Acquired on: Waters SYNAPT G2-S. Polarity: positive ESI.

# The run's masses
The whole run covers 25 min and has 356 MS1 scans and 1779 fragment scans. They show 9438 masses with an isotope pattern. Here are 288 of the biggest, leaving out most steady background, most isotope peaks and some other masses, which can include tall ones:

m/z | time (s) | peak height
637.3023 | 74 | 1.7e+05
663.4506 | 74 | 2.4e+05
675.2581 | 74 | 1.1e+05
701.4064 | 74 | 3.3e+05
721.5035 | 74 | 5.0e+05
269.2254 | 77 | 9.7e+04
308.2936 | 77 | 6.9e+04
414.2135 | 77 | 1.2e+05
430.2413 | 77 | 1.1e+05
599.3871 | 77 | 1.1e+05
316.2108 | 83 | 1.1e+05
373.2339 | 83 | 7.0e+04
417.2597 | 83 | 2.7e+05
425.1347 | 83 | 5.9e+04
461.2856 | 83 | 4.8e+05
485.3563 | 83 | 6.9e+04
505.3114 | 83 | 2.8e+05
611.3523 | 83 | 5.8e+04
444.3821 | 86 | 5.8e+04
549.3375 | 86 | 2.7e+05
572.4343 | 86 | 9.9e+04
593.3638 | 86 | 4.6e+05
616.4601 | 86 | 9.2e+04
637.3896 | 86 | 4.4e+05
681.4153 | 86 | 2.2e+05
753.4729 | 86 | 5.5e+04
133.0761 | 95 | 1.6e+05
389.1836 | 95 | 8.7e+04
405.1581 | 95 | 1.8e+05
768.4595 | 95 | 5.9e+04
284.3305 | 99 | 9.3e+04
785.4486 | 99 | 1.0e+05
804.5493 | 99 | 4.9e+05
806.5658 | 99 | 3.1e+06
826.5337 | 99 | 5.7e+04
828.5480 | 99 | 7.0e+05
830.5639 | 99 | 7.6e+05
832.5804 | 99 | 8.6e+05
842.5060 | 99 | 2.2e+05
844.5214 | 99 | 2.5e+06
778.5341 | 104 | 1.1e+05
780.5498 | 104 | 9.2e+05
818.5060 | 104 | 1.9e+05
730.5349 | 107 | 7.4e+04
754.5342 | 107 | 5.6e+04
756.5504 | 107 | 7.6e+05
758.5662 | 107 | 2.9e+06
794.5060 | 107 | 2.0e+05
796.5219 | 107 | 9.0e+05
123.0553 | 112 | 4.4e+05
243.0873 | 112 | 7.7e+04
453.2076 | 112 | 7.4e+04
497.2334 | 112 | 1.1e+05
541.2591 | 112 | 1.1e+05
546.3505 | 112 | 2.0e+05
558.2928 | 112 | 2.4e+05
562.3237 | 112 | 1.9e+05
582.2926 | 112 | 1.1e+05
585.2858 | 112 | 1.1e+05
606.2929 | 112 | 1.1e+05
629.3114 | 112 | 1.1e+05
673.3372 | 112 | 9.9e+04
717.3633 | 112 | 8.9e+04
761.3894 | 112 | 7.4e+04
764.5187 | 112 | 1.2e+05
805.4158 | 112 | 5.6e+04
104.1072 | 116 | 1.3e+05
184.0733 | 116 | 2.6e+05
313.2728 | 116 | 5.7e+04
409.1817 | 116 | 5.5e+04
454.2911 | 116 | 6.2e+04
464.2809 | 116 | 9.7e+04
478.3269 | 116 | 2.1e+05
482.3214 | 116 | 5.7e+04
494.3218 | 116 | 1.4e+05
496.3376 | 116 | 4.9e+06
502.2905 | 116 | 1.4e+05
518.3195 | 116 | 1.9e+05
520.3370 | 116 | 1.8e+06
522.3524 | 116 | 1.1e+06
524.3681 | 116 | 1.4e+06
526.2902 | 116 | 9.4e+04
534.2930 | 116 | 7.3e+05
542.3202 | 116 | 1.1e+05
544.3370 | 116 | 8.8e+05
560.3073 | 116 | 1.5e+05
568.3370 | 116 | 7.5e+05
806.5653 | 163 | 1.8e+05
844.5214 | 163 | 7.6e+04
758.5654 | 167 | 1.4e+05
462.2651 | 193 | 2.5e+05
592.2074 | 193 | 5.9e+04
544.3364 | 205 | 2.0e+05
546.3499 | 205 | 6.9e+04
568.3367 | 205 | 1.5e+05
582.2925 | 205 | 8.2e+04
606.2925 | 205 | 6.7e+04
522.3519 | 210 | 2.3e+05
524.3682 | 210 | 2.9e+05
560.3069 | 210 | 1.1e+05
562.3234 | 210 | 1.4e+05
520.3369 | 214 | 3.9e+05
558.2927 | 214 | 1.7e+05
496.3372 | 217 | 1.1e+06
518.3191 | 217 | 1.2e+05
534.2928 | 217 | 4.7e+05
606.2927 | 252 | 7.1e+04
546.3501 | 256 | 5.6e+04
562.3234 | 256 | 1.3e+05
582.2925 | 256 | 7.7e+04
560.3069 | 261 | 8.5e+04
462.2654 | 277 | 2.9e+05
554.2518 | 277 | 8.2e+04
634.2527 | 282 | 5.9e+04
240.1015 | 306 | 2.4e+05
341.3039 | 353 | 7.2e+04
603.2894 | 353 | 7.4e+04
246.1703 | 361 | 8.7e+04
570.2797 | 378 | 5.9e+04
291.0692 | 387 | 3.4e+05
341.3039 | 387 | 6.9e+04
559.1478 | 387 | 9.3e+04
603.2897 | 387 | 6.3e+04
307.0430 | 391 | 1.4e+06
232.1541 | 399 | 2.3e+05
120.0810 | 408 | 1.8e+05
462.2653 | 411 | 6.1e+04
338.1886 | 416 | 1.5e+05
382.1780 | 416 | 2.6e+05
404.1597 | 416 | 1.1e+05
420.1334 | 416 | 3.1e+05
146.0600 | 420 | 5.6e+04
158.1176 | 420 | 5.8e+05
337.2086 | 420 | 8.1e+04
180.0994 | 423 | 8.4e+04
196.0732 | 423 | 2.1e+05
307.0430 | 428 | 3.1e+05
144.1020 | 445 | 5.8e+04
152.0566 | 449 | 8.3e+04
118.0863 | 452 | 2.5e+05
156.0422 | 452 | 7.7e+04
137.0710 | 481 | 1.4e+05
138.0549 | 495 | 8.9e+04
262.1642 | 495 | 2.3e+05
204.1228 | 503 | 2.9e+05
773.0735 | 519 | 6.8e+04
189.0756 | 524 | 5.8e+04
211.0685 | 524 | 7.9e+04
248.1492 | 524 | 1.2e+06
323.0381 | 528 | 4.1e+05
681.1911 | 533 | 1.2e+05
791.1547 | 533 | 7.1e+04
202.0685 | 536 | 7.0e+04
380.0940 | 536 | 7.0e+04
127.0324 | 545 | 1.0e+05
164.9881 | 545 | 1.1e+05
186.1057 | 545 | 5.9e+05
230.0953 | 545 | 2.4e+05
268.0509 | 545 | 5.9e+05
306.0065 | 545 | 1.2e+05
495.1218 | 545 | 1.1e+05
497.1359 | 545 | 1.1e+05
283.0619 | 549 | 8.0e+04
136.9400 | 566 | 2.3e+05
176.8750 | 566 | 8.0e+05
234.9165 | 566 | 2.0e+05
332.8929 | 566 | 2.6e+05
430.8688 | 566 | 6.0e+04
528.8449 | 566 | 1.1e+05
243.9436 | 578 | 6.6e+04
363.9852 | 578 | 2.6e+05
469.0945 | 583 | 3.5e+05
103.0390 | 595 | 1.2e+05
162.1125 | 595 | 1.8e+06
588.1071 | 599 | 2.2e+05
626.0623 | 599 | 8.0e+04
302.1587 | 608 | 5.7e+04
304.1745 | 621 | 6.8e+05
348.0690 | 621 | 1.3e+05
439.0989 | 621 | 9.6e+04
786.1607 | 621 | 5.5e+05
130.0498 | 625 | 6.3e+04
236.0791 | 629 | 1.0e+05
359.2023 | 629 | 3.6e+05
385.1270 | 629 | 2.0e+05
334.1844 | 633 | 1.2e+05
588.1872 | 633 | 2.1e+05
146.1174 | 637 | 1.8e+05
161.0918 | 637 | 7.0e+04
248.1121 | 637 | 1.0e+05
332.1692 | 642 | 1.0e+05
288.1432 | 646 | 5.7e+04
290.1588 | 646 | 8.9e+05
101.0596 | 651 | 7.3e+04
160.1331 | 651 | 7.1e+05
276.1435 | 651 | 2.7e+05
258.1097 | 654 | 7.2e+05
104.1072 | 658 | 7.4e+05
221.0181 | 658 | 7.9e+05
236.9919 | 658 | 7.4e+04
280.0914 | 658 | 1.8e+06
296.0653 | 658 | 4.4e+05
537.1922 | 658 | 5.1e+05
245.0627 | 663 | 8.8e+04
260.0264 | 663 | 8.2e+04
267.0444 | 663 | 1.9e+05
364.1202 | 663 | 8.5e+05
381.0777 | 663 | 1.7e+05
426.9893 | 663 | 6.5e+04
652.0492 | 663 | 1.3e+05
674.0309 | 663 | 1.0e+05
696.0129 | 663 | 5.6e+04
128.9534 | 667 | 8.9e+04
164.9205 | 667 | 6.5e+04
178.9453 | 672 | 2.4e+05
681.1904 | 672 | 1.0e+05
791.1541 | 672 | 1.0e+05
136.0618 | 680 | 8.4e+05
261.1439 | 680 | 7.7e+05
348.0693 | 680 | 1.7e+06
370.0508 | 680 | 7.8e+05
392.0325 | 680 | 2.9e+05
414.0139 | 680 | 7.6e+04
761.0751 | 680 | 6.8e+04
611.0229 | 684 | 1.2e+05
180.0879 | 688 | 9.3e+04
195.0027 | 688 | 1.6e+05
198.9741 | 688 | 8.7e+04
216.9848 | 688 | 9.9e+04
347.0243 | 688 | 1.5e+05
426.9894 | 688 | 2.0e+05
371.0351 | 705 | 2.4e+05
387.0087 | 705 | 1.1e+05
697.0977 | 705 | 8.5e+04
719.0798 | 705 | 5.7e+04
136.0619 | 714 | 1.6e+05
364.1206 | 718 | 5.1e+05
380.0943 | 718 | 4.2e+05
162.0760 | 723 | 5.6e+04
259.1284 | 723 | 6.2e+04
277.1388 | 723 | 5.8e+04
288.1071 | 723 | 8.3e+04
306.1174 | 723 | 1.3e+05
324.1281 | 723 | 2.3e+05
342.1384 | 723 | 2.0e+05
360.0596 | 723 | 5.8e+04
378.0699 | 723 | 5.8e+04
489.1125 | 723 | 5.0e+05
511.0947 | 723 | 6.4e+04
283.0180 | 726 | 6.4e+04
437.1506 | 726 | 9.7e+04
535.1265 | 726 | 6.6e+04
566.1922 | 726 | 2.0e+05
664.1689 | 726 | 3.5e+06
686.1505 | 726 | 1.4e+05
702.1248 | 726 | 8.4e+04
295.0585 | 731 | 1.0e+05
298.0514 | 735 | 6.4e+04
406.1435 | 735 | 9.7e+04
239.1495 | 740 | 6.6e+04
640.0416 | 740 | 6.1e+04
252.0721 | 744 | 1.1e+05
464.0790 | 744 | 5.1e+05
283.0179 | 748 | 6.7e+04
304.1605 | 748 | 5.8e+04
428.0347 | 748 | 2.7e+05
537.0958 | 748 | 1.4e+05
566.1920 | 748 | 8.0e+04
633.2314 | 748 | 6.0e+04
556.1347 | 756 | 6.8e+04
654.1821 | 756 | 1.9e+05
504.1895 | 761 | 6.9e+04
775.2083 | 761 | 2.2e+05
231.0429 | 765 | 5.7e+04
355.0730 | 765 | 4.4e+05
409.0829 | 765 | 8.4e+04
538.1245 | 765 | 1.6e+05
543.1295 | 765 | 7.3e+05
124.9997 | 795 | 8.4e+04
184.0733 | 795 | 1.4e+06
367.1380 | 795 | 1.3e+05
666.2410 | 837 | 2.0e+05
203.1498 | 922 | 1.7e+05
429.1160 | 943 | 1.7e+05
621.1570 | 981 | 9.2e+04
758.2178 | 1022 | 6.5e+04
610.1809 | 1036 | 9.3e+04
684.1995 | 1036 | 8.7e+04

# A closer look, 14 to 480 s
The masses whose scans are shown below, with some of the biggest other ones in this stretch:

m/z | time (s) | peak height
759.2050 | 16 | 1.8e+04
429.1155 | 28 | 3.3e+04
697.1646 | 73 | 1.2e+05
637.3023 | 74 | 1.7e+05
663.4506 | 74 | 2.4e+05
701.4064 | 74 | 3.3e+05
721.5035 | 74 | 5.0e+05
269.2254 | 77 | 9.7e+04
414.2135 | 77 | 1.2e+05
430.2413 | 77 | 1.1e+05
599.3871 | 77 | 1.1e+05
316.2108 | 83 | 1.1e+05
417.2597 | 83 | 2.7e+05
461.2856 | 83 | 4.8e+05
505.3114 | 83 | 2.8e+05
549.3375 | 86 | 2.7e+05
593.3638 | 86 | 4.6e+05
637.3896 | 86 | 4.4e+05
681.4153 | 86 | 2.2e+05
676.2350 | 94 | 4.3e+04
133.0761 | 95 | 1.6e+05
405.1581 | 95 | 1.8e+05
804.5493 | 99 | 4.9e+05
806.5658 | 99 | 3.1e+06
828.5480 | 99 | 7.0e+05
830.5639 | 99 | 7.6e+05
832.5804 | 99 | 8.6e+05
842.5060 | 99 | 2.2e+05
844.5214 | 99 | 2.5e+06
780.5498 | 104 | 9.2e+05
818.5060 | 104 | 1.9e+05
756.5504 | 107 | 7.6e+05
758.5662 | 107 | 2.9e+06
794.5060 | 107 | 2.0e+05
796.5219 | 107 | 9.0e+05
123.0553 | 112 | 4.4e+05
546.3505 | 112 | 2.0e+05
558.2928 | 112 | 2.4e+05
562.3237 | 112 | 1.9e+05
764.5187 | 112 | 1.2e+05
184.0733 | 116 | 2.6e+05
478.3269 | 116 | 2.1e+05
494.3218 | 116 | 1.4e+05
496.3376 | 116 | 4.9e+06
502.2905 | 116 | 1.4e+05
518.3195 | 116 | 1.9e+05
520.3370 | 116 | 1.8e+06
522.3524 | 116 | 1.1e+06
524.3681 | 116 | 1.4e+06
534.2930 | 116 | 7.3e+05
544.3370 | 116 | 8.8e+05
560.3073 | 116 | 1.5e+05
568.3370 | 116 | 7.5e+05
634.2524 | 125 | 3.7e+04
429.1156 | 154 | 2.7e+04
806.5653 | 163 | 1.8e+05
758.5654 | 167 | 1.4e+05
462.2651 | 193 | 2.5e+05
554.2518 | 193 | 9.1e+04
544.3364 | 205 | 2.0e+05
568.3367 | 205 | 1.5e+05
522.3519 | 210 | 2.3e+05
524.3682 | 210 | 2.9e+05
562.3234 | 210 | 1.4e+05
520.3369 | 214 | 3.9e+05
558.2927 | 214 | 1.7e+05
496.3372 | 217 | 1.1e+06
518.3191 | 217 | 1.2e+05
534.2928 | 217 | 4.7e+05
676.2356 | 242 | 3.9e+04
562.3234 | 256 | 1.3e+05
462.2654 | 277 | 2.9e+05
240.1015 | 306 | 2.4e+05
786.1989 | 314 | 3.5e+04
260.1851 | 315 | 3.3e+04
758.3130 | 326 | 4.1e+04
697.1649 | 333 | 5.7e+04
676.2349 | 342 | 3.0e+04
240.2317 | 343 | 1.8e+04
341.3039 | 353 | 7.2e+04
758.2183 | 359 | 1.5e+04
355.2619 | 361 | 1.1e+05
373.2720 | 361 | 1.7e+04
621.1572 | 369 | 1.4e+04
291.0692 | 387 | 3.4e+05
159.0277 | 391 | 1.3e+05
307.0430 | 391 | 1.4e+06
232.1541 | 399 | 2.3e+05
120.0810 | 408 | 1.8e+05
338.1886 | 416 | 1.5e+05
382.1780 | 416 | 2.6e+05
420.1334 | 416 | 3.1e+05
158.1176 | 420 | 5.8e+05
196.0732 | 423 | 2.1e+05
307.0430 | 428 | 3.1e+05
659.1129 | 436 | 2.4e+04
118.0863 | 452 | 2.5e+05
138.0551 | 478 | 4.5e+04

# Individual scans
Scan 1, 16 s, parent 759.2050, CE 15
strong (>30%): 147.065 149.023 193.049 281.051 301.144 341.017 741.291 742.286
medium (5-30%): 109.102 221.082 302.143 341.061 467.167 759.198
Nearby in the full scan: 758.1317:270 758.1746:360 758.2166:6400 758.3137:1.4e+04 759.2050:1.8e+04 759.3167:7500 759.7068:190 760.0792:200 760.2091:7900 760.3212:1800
Low-mass fragments fit 147.065 C6H11O4+, 109.102 C8H13+.

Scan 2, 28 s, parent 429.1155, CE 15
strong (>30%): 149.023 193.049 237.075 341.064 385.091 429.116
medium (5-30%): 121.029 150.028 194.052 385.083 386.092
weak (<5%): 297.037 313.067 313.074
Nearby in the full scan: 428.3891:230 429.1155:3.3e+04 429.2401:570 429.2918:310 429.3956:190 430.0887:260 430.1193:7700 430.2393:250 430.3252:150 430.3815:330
C22H21O9+; most likely C22H20O9 as [M+H]+. No structure assigned.
Fragment ions: m/z 237.075 C12H13O5+; m/z 385.091 C20H17O8+; m/z 429.116 C22H21O9+ (precursor)

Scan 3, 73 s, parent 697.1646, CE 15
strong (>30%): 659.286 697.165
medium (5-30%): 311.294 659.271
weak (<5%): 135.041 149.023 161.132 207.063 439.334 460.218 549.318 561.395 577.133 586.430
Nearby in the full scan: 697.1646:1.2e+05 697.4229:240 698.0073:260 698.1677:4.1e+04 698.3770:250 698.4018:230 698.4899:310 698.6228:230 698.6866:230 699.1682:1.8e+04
Low-mass fragments fit 161.132 C12H17+.

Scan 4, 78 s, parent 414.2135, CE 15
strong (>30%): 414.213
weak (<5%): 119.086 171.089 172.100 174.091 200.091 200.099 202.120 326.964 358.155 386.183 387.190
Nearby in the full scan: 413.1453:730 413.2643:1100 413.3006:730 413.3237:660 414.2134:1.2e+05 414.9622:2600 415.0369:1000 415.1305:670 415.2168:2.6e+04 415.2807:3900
Ion formula probably C21H33KN3O3+. Another ion of the same compound would help confirm this.
Fragment ions: m/z 119.086 C9H11+; m/z 171.089 C6H16KN2O+; m/z 172.100 C11H12N2+•; m/z 174.091 C11H12NO+; m/z 386.183 C19H29KN3O3+; m/z 414.213 C21H33KN3O3+ (precursor)

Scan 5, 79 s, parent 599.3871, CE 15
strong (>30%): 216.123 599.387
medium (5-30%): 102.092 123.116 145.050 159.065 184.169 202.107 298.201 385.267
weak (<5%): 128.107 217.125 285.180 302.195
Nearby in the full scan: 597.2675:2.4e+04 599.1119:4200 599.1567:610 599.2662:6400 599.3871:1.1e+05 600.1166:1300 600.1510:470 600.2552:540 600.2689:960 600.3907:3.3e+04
Low-mass fragments fit 128.107 C7H14NO+, 123.116 C9H15+, 102.092 C5H12NO+.

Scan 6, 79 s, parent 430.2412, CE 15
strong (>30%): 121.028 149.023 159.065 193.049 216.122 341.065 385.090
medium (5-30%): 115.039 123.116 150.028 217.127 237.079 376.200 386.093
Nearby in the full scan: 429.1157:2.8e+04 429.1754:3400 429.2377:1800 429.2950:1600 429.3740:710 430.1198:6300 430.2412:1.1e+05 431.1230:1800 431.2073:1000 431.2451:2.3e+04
[M+H]+ of C21H35NO8, probably COC(=O)CCC(=O)OCCN1C(C)(C)CC(OC(=O)CCC(=O)OC)CC1(C)C. A better scan would help confirm this.
Structure candidates for C21H35NO8 [M+H]+, most likely first: COC(=O)CCC(=O)OCCN1C(C)(C)CC(OC(=O)CCC(=O)OC)CC1(C)C: 0.73; none of these: 0.27
Fragment ions: m/z 115.039 C5H7O3+ (piece *C(=O)CCC(=O)OC); m/z 123.116 C9H15+; m/z 159.065 C7H11O4+ (piece *CCOC(=O)CCC(=O)OC); m/z 216.122 C10H18NO4+

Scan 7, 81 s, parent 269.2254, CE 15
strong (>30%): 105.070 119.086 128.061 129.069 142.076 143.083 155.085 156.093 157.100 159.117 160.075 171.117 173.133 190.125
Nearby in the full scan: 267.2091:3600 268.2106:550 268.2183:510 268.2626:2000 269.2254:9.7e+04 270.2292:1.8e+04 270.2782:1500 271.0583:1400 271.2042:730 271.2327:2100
Ion formula probably C20H29+.

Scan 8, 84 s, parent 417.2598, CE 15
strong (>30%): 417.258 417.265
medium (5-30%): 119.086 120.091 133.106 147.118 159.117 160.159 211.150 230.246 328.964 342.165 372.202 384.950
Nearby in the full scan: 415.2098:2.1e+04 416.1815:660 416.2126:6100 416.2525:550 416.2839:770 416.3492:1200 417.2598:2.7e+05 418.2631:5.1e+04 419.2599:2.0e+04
Low-mass fragments fit 159.117 C12H15+, 119.086 C9H11+.

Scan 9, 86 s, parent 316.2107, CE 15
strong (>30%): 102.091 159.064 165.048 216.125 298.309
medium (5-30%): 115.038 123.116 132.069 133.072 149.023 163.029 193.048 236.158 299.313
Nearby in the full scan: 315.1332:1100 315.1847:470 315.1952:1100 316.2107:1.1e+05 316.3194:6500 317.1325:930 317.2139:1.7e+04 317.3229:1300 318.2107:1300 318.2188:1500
Ion formula probably C16H30NO5+. A better scan would help confirm this.

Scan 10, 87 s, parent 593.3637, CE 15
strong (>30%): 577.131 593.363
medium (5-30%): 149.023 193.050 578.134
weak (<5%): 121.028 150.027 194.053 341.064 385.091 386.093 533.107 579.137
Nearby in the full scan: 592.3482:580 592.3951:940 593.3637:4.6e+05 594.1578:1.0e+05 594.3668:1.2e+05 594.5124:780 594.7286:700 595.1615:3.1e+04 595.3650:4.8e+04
Composition C28H58KO10+; not identified further. Another ion of the same compound would help confirm this.

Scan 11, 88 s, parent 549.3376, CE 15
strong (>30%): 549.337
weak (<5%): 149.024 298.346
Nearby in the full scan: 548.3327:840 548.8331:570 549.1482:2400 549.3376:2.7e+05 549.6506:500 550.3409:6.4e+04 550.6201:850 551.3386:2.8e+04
Ion formula probably C26H54KO9+. Another ion of the same compound would help confirm this.

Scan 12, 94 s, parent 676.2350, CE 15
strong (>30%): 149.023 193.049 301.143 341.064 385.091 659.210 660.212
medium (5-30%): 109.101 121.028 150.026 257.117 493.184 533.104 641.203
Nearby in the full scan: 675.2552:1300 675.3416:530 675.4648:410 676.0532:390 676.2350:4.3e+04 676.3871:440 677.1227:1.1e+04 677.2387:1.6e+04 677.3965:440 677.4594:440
Losses from the precursor: NH3 to 659.210, H2O + NH3 to 641.203. Low-mass fragments fit 109.101 C8H13+.

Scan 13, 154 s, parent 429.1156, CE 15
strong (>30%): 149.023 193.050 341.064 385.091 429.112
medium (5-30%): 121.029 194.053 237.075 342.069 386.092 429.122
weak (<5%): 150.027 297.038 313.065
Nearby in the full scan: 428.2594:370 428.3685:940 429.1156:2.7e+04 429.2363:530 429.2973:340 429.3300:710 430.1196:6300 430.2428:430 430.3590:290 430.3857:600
C22H21O9+; most likely C22H20O9 as [M+H]+. No structure assigned.
Fragment ions: m/z 237.075 C12H13O5+; m/z 385.091 C20H17O8+; m/z 429.122 C22H21O9+ (precursor)

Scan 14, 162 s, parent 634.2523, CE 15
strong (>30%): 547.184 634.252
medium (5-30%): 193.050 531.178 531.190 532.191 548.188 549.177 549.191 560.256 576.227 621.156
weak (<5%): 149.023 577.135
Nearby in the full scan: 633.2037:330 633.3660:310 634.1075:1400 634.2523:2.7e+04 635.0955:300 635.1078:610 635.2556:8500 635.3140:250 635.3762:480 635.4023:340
Tentative formulas, best first: C37H36N3O7+, score 0.09.

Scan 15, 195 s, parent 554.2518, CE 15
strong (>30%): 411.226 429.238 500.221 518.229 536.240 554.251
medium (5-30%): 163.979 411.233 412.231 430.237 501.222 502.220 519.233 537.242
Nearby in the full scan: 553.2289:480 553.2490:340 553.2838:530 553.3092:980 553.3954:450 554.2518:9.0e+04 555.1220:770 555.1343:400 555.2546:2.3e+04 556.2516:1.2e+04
Formula C27H32FN7O5 ([M+H]+), rings plus double bonds: 15. No structure assigned.
Fragment ions: m/z 500.221 C27H27FN7O2+; m/z 518.229 C27H29FN7O3+; m/z 536.240 C27H31FN7O4+; m/z 554.251 C27H33FN7O5+ (precursor)

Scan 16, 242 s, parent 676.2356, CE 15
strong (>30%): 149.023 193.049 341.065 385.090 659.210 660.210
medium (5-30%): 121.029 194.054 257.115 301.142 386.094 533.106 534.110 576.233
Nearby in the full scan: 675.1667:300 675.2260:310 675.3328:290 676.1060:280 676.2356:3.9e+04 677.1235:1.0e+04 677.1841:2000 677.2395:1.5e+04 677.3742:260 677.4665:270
Unknown.

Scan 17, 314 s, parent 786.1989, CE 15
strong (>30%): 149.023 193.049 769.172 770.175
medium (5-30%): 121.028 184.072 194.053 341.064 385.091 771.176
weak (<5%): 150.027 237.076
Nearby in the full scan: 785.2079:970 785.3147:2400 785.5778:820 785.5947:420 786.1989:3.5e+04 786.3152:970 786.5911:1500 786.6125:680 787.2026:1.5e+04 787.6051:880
Ion formula probably C40H36NO16+.
Fragment ions: m/z 385.091 C20H17O8+

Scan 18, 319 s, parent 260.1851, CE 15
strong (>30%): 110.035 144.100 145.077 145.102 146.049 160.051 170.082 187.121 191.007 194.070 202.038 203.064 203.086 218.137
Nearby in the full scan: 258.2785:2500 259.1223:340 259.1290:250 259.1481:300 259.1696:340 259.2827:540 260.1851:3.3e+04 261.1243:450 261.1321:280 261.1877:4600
Unknown.

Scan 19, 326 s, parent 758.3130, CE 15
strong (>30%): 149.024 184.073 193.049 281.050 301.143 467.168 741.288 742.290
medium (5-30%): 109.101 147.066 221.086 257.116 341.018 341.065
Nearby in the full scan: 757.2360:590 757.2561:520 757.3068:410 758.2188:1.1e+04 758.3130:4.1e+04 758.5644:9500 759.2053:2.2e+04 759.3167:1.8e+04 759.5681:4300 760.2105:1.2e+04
Losses from the precursor: NH3 to 741.288. Low-mass fragments fit 109.101 C8H13+.

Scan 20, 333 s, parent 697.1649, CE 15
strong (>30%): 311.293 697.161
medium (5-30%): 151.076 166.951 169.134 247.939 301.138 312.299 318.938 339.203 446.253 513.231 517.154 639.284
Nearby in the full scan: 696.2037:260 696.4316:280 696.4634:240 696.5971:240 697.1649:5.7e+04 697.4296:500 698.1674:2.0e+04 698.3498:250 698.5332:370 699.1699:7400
Low-mass fragments fit 169.134 C9H17N2O+, 151.076 C9H11O2+.

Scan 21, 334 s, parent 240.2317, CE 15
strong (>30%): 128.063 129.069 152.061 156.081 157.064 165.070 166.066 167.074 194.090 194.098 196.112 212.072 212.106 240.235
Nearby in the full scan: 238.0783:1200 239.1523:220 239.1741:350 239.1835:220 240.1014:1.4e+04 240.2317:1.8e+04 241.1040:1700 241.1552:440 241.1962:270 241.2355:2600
Not annotated. The spectrum may be mixed.

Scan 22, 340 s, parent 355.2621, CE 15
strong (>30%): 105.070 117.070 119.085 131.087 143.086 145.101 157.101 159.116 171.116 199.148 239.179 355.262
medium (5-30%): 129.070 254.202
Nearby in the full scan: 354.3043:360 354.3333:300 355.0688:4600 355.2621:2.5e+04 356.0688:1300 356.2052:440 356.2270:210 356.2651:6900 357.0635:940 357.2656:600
Ion formula probably C24H35O2+.
Fragment ions: m/z 105.070 C8H9+; m/z 117.070 C9H9+; m/z 119.085 C9H11+; m/z 129.070 C10H9+; m/z 131.087 C10H11+; m/z 143.086 C11H11+; m/z 145.101 C11H13+; m/z 157.101 C12H13+; m/z 171.116 C13H15+; m/z 199.148 C15H19+; m/z 239.179 C18H23+; m/z 355.262 C24H35O2+ (precursor)

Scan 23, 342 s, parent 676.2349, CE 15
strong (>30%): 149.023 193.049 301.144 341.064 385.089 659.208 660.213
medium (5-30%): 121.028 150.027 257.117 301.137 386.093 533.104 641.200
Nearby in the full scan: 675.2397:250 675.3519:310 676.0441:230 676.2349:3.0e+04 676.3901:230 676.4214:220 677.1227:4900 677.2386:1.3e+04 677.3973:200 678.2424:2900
Losses from the precursor: H2O + NH3 to 641.200.

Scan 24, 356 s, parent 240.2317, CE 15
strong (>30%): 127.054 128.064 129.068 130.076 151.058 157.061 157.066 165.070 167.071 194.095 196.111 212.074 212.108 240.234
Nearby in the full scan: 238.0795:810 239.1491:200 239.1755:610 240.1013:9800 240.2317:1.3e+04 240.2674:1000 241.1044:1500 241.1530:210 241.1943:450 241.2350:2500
No annotation. The spectrum may be mixed.

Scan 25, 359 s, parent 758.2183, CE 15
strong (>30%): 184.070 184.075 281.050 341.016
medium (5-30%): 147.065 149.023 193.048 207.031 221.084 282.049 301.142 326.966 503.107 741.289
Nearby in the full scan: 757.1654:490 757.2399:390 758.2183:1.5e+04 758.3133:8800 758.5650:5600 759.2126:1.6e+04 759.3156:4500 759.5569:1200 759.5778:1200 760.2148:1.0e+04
Reads as siloxane background ion. A better scan would help confirm this. The spectrum may be mixed.

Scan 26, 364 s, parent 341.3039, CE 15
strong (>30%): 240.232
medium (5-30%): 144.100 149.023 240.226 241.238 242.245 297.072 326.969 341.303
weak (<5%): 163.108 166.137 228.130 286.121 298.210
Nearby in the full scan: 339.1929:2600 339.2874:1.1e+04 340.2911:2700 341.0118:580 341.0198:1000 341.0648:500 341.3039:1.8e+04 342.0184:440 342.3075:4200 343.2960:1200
Ion formula probably C21H41O3+. May be an in-source fragment. Much of the strong signal is not assigned to this ion.

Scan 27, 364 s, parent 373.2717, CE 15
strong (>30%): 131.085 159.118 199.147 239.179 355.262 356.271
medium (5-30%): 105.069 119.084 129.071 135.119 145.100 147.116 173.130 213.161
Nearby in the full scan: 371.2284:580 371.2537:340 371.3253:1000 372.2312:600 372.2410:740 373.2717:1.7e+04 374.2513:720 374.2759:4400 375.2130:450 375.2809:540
cholic acid, CC(CCC(=O)O)C1CCC2C3C(O)CC4CC(O)CCC4(C)C3CC(O)C12C or a close isomer (C24H40O5, [M+H-2H2O]+). Likely class: Steroids and steroid derivatives.
Structure candidates for C24H40O5 [M+H-2H2O]+, most likely first: cholic acid, CC(CCC(=O)O)C1CCC2C3C(O)CC4CC(O)CCC4(C)C3CC(O)C12C: 0.28; Cygnocholic acid, CC(CCC(=O)O)C1CC(O)C2C3C(O)CC4CC(O)CCC4(C)C3CCC12C: 0.05; CC(CCC(=O)O)C1CCC2C3C(O)CC4CC(O)CCC4(C)C3C(O)CC12C: 0.05; 1,3,12-Trihydroxycholan-24-oic acid, CC(CCC(=O)O)C1CCC2C3CCC4CC(O)CC(O)C4(C)C3CC(O)C12C: 0.05; none of these: 0.57
Fragment ions: m/z 105.069 C8H9+; m/z 129.071 C10H9+; m/z 131.085 C10H11+; m/z 147.116 C11H15+; m/z 239.179 C18H23+; m/z 355.262 C24H35O2+; m/z 356.271 C24H36O2+•

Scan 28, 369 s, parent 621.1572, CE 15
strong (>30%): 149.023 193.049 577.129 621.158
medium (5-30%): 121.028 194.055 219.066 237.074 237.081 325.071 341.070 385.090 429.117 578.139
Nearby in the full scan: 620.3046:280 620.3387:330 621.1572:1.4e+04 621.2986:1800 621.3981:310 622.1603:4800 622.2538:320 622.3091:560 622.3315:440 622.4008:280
[M+H]+ of C32H28O13; best candidate, uncertain: O=C1OCCOCCOC(=O)c2ccc(cc2)C(=O)OCCOC(=O)c2ccc(cc2)C(=O)OCCOC(=O)c2ccc1cc2.
Structure candidates for C32H28O13 [M+H]+, most likely first: O=C1OCCOCCOC(=O)c2ccc(cc2)C(=O)OCCOC(=O)c2ccc(cc2)C(=O)OCCOC(=O)c2ccc1cc2: 0.55; none of these: 0.45
Fragment ions: m/z 219.066 C12H11O4+; m/z 325.071 C18H13O6+; m/z 385.090 C20H17O8+; m/z 429.117 C22H21O9+; m/z 621.158 C32H29O13+ (precursor)

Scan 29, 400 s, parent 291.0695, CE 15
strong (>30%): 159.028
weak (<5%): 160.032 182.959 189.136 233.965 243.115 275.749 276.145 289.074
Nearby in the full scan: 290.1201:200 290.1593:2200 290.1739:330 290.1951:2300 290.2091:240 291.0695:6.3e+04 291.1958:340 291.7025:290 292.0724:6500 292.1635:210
[M+Na]+ of C10H12N4O5, probably Inosine, O=c1nc[nH]c2c1ncn2C1OC(CO)C(O)C1O. A better scan would help confirm this.
Structure candidates for C10H12N4O5 [M+Na]+, most likely first: Inosine, O=c1nc[nH]c2c1ncn2C1OC(CO)C(O)C1O: 0.87; none of these: 0.13
Fragment ions: m/z 159.028 C5H4N4NaO+

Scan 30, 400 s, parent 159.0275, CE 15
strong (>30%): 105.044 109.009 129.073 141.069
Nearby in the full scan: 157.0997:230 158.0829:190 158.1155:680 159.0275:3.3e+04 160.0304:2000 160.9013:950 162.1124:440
Comes out with scan 29, which has this ion among its fragments, so it may be a piece formed before the scan. From this scan alone: Ion formula probably C5H4N4NaO+. Another ion of the same compound would help confirm this. Much of the strong signal is not assigned to this ion.

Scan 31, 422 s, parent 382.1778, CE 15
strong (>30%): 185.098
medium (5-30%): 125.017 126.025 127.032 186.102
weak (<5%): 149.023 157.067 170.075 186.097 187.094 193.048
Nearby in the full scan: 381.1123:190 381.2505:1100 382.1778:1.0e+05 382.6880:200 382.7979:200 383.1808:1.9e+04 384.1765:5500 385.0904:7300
Tentative formulas, best first: C18H28N3O4S+, score 0.72. Top candidate: [M+H]+ of C18H27N3O4S. If C18H28N3O4S+: fragments: 127.032 C5H7N2S+, 125.017 C5H5N2S+.

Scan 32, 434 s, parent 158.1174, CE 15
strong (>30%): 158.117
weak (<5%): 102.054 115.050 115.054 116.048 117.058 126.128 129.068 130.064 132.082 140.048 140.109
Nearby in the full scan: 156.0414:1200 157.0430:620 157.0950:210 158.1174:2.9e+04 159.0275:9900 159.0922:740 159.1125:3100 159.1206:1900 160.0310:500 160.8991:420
Ion formula probably C8H16NO2+. A better scan would help confirm this.

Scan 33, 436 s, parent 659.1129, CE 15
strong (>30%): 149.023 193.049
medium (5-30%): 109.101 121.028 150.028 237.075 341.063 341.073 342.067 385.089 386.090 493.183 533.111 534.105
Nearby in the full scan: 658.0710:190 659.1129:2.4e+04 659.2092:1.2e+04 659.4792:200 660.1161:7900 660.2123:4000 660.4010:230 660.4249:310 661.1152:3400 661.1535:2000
Low-mass fragments fit 109.101 C8H13+. Tentative formulas, best first: C24H29N4O14P2+, score 0.10.

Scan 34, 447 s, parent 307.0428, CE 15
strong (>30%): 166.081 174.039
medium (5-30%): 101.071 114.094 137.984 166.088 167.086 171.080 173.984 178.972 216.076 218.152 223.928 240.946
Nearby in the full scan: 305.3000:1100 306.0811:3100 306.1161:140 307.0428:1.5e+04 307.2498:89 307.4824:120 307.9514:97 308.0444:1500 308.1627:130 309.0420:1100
Low-mass fragments fit 101.071 C4H9N2O+.

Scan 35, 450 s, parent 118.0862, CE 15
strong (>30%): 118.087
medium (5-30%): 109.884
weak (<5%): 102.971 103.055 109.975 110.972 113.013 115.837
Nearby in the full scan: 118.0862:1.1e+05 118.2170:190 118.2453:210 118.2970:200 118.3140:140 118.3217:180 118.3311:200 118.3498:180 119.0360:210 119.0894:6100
Ion formula probably C5H12NO2+. A better scan would help confirm this.

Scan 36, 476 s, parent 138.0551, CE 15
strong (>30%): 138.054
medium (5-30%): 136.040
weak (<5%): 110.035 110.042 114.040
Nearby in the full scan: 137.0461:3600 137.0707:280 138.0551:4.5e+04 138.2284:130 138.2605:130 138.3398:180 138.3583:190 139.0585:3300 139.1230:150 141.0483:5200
Ion formula probably C7H8NO2+. A better scan would help confirm this.

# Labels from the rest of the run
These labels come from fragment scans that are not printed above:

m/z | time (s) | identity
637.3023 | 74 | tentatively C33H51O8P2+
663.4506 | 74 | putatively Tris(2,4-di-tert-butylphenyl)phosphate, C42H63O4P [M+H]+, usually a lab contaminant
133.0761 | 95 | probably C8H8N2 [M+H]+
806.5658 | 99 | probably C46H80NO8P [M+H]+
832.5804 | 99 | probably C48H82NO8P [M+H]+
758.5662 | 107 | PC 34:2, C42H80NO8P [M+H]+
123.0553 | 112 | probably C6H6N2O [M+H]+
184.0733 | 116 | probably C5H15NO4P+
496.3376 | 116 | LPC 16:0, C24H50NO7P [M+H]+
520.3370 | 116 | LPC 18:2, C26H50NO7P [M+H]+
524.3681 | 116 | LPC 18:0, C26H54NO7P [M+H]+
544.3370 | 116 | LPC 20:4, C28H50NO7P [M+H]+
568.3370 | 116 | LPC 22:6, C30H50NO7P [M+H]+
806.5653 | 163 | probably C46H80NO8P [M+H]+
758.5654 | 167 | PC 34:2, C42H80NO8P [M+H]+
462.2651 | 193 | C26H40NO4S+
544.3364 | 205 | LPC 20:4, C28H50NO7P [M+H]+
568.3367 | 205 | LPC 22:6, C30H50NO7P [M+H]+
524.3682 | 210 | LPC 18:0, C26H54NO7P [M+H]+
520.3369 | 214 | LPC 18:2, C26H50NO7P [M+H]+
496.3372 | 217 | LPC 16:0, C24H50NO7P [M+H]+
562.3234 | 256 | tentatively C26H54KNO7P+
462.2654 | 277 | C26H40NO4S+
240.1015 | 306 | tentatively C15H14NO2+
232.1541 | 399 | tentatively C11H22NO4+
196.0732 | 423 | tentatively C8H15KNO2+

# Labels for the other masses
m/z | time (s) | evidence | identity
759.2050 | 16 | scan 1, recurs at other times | unassigned (perhaps background, or a peak's tail)
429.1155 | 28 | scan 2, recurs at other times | probably C22H20O9 [M+H]+ (perhaps background, or a peak's tail)
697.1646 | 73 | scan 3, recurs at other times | unassigned (perhaps background, or a peak's tail)
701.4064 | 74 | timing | probably [M+K]+ of the molecule that gives 663.4506 (putatively Tris(2,4-di-tert-butylphenyl)phosphate), usually a lab contaminant
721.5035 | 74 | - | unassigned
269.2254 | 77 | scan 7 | tentatively C20H29+
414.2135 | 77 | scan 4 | tentatively C21H33KN3O3+
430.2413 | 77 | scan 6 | likely COC(=O)CCC(=O)OCCN1C(C)(C)CC(OC(=O)CCC(=O)OC)CC1(C)C, C21H35NO8 [M+H]+, usually a lab contaminant
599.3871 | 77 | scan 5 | unassigned
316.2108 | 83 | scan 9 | tentatively C16H30NO5+
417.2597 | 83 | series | probably a PEG-type polymer or detergent, one of a series with steps of C2H4O
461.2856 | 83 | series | probably a PEG-type polymer or detergent, one of a series with steps of C2H4O
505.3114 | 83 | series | probably a PEG-type polymer or detergent, one of a series with steps of C2H4O
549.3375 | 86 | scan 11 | tentatively C26H54KO9+, in a PEG-type series, so probably a contaminant
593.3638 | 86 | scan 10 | probably C28H58KO10+, in a PEG-type series, so probably a contaminant
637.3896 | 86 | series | probably a PEG-type polymer or detergent, one of a series with steps of C2H4O
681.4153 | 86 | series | probably a PEG-type polymer or detergent, one of a series with steps of C2H4O
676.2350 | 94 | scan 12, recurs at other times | unassigned (perhaps background, or a peak's tail)
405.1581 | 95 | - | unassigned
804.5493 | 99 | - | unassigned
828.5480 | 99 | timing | probably [M+Na]+ of the molecule that gives 806.5658 (C46H80NO8P)
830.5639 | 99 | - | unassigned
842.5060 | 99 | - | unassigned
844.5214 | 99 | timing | probably [M+K]+ of the molecule that gives 806.5658 (C46H80NO8P)
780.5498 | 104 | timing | probably [M+Na]+ of the molecule that gives 758.5662 (PC 34:2)
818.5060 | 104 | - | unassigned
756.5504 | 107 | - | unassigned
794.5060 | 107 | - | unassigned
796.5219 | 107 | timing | probably [M+K]+ of the molecule that gives 758.5662 (PC 34:2)
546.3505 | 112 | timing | probably [M+Na]+ of the molecule that gives 524.3681 (LPC 18:0)
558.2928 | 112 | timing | probably [M+K]+ of the molecule that gives 520.3370 (LPC 18:2)
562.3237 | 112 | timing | probably [M+K]+ of the molecule that gives 524.3681 (LPC 18:0)
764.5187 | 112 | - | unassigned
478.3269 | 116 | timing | probably [M+H-H2O]+ of the molecule that gives 496.3376 (LPC 16:0)
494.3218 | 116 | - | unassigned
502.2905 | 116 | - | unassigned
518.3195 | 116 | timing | probably [M+Na]+ of the molecule that gives 496.3376 (LPC 16:0)
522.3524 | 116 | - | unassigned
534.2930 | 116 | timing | probably [M+K]+ of the molecule that gives 496.3376 (LPC 16:0)
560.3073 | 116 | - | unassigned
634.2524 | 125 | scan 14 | unassigned
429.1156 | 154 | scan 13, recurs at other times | probably C22H20O9 [M+H]+ (perhaps background, or a peak's tail)
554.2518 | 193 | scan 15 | probably C27H32FN7O5 [M+H]+
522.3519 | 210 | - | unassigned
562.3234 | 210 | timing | probably [M+K]+ of the molecule that gives 524.3682 (LPC 18:0)
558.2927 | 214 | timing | probably [M+K]+ of the molecule that gives 520.3369 (LPC 18:2)
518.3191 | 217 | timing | probably [M+Na]+ of the molecule that gives 496.3372 (LPC 16:0)
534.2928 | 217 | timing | probably [M+K]+ of the molecule that gives 496.3372 (LPC 16:0)
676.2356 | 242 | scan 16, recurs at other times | unassigned (perhaps background, or a peak's tail)
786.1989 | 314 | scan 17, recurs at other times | tentatively C40H36NO16+ (perhaps background, or a peak's tail)
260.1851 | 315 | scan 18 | unassigned
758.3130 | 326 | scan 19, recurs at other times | unassigned (perhaps background, or a peak's tail)
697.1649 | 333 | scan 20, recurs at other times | unassigned (perhaps background, or a peak's tail)
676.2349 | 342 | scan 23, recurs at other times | unassigned (perhaps background, or a peak's tail)
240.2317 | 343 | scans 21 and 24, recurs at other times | unassigned (perhaps background, or a peak's tail)
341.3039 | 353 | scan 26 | tentatively C21H41O3+ (the spectrum may be mixed)
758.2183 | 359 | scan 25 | probably a siloxane background ion
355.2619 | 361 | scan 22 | tentatively C24H35O2+
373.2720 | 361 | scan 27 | cholic acid or an isomer, C24H40O5 [M+H-2H2O]+
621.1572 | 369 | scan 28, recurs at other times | tentatively O=C1OCCOCCOC(=O)c2ccc(cc2)C(=O)OCCOC(=O)c2ccc(cc2)C(=O)OCCOC(=O)c2ccc1cc2, C32H28O13 [M+H]+, usually a lab contaminant (perhaps background, or a peak's tail)
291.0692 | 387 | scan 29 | likely Inosine, C10H12N4O5 [M+Na]+
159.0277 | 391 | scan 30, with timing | C5H4N4NaO+, probably an in-source fragment of the molecule that gives 291.0692 (likely Inosine)
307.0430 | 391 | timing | probably [M+K]+ of the molecule that gives 291.0692 (likely Inosine)
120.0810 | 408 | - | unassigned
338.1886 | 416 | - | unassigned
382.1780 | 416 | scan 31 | unassigned
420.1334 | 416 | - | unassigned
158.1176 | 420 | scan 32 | tentatively C8H16NO2+
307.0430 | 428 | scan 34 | unassigned
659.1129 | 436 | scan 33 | unassigned
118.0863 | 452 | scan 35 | tentatively C5H12NO2+
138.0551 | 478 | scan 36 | tentatively C7H8NO2+

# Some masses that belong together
- At 74 s, 2 masses probably come from one molecule, putatively Tris(2,4-di-tert-butylphenyl)phosphate (C42H63O4P), usually a lab contaminant: 663.4506 [M+H]+ and 701.4064 [M+K]+.
- At 99 s, 3 masses probably come from one molecule, C46H80NO8P: 806.5658 [M+H]+, 828.5480 [M+Na]+ and 844.5214 [M+K]+.
- At 107 s, 3 masses probably come from one molecule, PC 34:2 (C42H80NO8P): 758.5662 [M+H]+, 780.5498 [M+Na]+ and 796.5219 [M+K]+.
- At 116 s, 4 masses probably come from one molecule, LPC 16:0 (C24H50NO7P): 496.3376 [M+H]+, 518.3195 [M+Na]+, 534.2930 [M+K]+ and 478.3269 [M+H-H2O]+.
- At 116 s, 2 masses probably come from one molecule, LPC 18:2 (C26H50NO7P): 520.3370 [M+H]+ and 558.2928 [M+K]+.
- At 116 s, 3 masses probably come from one molecule, LPC 18:0 (C26H54NO7P): 524.3681 [M+H]+, 546.3505 [M+Na]+ and 562.3237 [M+K]+.
- At 210 s, 2 masses probably come from one molecule, LPC 18:0 (C26H54NO7P): 524.3682 [M+H]+ and 562.3234 [M+K]+.
- At 214 s, 2 masses probably come from one molecule, LPC 18:2 (C26H50NO7P): 520.3369 [M+H]+ and 558.2927 [M+K]+.
- At 217 s, 3 masses probably come from one molecule, LPC 16:0 (C24H50NO7P): 496.3372 [M+H]+, 518.3191 [M+Na]+ and 534.2928 [M+K]+.
- At 387 s, 3 masses probably come from one molecule, likely Inosine (C10H12N4O5): 291.0692 [M+Na]+, 307.0430 [M+K]+ and 159.0277 fragment.